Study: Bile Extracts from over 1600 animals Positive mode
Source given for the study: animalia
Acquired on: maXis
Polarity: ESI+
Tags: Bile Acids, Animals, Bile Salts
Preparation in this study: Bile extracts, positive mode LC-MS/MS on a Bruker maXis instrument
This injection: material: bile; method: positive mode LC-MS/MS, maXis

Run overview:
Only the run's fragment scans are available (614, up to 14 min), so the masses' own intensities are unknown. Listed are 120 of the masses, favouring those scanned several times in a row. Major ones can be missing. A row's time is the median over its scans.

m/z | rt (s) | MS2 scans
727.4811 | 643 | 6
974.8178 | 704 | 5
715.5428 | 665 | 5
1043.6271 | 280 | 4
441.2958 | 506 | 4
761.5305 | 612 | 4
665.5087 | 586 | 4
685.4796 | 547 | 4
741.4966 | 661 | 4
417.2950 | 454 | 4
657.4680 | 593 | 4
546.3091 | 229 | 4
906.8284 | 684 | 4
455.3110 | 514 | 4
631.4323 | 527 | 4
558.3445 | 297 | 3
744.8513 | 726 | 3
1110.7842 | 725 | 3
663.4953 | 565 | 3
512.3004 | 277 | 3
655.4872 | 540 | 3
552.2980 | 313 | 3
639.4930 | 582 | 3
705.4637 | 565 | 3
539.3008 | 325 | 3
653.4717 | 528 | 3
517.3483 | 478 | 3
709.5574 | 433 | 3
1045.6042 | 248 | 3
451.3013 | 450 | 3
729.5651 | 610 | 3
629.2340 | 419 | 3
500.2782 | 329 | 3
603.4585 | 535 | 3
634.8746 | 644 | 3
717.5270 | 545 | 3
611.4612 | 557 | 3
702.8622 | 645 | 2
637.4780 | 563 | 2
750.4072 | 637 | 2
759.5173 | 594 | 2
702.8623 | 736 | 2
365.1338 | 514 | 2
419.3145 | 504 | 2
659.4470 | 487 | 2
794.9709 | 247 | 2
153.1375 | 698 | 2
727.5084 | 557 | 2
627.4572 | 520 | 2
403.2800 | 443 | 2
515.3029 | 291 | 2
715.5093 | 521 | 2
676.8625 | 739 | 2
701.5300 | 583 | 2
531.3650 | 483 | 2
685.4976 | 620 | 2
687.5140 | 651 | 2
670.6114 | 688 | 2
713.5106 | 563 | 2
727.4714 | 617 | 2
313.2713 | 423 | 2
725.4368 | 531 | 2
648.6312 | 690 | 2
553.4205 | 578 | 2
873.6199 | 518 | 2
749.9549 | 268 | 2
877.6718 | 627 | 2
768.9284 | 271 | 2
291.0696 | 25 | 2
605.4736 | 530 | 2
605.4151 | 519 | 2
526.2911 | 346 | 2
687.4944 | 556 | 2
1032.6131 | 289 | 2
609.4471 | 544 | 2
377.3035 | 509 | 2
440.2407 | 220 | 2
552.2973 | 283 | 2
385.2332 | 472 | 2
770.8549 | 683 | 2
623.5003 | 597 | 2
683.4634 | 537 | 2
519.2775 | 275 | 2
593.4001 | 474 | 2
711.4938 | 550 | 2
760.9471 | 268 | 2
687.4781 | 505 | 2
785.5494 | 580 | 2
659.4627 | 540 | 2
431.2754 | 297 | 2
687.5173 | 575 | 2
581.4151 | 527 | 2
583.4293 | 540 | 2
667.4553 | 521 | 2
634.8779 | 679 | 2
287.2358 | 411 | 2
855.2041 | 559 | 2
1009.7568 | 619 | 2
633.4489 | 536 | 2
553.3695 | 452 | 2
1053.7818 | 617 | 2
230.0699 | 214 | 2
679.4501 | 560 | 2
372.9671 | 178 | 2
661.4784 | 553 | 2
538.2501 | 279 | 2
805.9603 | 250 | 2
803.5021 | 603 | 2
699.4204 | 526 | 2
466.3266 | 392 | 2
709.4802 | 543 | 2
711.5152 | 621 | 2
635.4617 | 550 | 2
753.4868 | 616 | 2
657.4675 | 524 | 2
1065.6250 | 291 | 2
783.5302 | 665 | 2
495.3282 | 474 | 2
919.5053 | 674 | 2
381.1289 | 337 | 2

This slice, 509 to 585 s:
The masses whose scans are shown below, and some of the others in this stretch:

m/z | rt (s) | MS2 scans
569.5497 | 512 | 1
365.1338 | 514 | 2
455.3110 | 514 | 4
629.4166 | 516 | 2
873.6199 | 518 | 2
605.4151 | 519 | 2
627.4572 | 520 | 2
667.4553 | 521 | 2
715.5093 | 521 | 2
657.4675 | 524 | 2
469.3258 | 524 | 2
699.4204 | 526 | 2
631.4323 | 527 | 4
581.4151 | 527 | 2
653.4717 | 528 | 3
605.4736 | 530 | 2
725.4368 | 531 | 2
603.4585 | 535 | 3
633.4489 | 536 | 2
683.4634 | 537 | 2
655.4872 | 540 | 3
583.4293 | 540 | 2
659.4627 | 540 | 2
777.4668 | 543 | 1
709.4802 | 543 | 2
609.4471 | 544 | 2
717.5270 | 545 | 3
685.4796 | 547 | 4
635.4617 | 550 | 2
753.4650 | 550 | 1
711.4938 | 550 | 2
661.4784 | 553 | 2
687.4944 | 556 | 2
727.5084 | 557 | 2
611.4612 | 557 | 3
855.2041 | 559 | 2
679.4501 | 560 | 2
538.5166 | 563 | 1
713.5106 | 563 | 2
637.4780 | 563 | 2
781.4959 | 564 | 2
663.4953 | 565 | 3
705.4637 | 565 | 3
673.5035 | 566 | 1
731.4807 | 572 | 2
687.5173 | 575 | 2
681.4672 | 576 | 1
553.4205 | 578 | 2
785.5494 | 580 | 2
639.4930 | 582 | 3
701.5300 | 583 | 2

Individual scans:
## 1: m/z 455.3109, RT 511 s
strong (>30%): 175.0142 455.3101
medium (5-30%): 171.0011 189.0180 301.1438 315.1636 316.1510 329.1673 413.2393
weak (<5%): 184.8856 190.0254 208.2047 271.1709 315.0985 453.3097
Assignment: Best ion formula, uncertain: C27H44NaO4+. This scan alone may not settle the call.

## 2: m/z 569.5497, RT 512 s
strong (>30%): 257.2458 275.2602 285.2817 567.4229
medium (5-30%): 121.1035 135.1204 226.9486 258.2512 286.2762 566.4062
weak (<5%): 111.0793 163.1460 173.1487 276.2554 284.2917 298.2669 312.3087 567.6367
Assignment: Best ion formula, uncertain: C36H73O4+. This scan alone may not settle the call.

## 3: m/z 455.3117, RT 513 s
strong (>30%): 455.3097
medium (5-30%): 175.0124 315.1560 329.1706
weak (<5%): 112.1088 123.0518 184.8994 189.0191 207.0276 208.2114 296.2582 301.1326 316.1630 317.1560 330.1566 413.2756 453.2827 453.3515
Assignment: Best ion formula, uncertain: C27H44NaO4+. (p = 0.76).
Possible structures for C27H44O4 [M+Na]+ (probability): 2-O-decyl 1-O-nonyl benzene-1,2-dicarboxylate, CCCCCCCCCCOC(=O)c1ccccc1C(=O)OCCCCCCCCC: 18%; CC(C)CCCCCCCOC(=O)c1ccccc1C(=O)OCCCCCCC(C)C: 10%; 2-O-(8-methylnonyl) 1-O-nonyl benzene-1,2-dicarboxylate, CCCCCCCCCOC(=O)c1ccccc1C(=O)OCCCCCCCC(C)C: 8%; 1-O-decyl 2-O-(7-methyloctyl) benzene-1,2-dicarboxylate, CCCCCCCCCCOC(=O)c1ccccc1C(=O)OCCCCCCC(C)C: 5%; something else: 59%
Peak assignments: m/z 315.1560 C17H24NaO4+; m/z 316.1630 C17H25NaO4+•; m/z 329.1706 C18H26NaO4+; m/z 455.3097 C27H44NaO4+ (precursor)

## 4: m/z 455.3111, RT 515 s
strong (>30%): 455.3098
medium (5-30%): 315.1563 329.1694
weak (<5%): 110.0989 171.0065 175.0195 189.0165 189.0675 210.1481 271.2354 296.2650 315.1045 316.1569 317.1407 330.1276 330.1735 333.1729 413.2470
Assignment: Ion C27H44NaO4+, likely [M+Na]+ of C27H44O4; structure open.

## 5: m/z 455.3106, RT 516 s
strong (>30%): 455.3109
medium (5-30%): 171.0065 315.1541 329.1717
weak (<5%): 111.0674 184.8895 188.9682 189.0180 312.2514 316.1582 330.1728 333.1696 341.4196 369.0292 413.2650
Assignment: Tentatively CC(C)CCCCCCCOC(=O)c1ccccc1C(=O)OCCCCCCC(C)C or a related isomer (C27H44O4, [M+Na]+). (p = 0.50). Likely class: Benzene and substituted derivatives.
Peak assignments: m/z 315.1541 C17H24NaO4+; m/z 329.1717 C18H26NaO4+; m/z 413.2650 C24H38NaO4+ loss of C3H6; m/z 455.3109 C27H44NaO4+ (precursor)

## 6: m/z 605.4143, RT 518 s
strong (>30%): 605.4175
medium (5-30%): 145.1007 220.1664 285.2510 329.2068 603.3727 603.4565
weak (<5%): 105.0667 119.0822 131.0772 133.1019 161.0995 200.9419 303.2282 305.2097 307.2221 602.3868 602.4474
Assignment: Small ions: 145.1007 C11H13+.

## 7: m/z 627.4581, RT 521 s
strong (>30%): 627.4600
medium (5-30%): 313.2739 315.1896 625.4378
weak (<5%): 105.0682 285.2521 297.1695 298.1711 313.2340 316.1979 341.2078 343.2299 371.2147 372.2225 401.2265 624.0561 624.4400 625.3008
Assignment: Best ion formula, uncertain: C39H63O6+. This scan alone may not settle the call.

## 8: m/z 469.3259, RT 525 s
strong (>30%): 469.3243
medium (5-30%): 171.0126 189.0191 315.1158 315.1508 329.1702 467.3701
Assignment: Best ion formula, uncertain: C28H46NaO4+.

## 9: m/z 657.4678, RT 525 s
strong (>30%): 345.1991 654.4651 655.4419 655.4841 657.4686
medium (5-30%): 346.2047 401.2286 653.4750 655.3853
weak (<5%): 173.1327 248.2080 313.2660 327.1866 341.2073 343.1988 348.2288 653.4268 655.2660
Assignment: Best ion formula, uncertain: C38H66NaO7+. This scan alone may not settle the call. Much of the strong signal is not assigned to this ion.

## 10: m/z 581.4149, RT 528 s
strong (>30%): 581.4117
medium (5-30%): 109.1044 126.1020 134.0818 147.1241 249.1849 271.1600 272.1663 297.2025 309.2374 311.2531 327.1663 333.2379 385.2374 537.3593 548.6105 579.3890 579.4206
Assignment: Small ions: 147.1241 C5H15N4O+, 126.1020 C6H12N3+.

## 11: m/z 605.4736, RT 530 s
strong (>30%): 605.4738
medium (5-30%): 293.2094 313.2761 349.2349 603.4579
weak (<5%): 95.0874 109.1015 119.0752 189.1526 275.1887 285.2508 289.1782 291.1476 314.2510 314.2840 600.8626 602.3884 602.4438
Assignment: Best ion formula, uncertain: C37H65O6+.

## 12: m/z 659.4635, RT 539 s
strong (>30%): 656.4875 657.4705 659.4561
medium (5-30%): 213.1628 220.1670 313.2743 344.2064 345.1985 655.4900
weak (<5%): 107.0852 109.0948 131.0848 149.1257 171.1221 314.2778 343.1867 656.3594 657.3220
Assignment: Small ions: 131.0848 C10H11+, 107.0852 C8H11+.

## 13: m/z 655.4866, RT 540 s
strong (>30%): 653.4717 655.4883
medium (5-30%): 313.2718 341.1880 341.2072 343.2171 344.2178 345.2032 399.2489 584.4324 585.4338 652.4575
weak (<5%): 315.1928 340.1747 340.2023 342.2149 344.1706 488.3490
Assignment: Best ion formula, uncertain: C39H68NaO6+. This scan alone may not settle the call.

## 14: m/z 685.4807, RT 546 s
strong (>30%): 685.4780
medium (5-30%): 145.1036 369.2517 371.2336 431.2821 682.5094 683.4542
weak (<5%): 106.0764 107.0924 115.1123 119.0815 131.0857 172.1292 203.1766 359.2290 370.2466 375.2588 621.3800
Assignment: Small ions: 131.0857 C10H11+, 119.0815 C4H11N2O2+.

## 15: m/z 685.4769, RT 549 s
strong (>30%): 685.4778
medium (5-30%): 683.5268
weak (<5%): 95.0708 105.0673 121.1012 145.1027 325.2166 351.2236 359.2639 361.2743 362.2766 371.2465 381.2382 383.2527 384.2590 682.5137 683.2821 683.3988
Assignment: Small ions: 121.1012 C9H13+.

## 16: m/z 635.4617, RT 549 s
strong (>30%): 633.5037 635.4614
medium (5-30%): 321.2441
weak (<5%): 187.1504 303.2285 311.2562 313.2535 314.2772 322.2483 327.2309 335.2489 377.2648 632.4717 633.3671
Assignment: Best ion formula, uncertain: C34H68O8P+. This scan alone may not settle the call.

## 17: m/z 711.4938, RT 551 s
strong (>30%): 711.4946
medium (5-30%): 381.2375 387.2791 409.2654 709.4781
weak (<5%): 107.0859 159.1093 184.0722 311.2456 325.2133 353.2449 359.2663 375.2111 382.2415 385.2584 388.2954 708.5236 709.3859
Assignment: Small ions: 107.0859 C8H11+.

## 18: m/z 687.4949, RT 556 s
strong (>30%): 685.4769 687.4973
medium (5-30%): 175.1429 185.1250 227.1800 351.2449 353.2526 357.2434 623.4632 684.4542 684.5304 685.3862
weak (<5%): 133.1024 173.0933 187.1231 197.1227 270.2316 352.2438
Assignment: Unassigned.

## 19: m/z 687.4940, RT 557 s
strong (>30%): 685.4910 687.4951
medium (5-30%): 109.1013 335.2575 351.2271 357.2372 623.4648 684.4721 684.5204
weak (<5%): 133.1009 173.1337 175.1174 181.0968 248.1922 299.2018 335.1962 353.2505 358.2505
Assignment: Small ions: 133.1009 C10H13+, 109.1013 C8H13+.

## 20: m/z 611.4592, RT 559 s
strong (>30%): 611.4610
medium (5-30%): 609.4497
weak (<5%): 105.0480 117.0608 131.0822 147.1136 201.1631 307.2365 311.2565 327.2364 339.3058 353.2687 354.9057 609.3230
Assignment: Best ion formula, uncertain: C37H64NaO5+. This scan alone may not settle the call.

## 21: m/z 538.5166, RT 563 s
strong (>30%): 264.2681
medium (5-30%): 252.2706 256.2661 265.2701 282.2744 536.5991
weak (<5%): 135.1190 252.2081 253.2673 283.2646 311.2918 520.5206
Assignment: Lipid Cer 18:1;O2/16:0 (C34H67NO3, [M+H]+), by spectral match. Double-bond positions are not determined.
Peak assignments: m/z 264.2681 C18H34N+

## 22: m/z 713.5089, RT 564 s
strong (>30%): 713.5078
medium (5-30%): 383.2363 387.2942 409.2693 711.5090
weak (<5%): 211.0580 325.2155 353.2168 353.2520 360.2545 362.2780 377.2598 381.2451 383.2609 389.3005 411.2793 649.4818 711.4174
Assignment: No confident match or formula.

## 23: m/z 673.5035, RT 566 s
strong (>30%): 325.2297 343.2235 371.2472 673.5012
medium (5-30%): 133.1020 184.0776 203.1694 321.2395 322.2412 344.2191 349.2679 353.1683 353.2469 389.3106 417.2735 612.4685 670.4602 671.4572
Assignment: Unknown.

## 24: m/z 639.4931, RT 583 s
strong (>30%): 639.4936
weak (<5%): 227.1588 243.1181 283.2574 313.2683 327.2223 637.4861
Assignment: Best ion formula, uncertain: C41H67O5+. This scan alone may not settle the call.

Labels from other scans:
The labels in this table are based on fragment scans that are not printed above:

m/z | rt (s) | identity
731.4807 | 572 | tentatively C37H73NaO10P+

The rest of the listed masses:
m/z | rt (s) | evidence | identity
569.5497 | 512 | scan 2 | tentatively C36H73O4+
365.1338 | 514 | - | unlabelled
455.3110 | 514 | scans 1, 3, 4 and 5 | tentatively CC(C)CCCCCCCOC(=O)c1ccccc1C(=O)OCCCCCCC(C)C or an isomer, C27H44O4 [M+Na]+, usually a lab contaminant
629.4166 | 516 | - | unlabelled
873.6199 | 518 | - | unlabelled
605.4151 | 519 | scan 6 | unlabelled
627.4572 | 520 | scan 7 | tentatively C39H63O6+
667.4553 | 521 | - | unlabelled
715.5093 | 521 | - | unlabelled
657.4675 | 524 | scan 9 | tentatively C38H66NaO7+ (the spectrum may be mixed)
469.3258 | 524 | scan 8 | tentatively C28H46NaO4+
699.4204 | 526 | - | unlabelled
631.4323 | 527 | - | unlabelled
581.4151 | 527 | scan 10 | unlabelled
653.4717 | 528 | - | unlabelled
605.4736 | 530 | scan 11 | tentatively C37H65O6+
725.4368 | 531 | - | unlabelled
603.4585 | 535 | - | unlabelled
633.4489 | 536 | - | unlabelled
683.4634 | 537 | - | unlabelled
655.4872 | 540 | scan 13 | tentatively C39H68NaO6+
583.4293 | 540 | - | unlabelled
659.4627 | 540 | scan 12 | unlabelled
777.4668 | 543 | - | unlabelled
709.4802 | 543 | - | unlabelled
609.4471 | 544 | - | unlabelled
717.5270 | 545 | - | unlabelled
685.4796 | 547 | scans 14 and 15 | unlabelled
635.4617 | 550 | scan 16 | tentatively C34H68O8P+
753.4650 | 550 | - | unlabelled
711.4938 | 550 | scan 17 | unlabelled
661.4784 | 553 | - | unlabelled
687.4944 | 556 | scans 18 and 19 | unlabelled
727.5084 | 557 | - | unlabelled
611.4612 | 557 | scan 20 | tentatively C37H64NaO5+
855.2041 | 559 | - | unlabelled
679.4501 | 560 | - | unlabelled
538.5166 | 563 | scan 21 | putatively Cer 18:1;O2/16:0, C34H67NO3 [M+H]+
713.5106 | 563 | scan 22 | unlabelled
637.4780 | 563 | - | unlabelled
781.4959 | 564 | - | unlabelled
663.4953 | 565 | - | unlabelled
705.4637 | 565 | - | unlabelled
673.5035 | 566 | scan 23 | unlabelled
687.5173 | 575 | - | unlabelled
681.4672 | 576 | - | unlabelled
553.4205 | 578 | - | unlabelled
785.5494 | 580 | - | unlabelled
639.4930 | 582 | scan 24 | tentatively C41H67O5+
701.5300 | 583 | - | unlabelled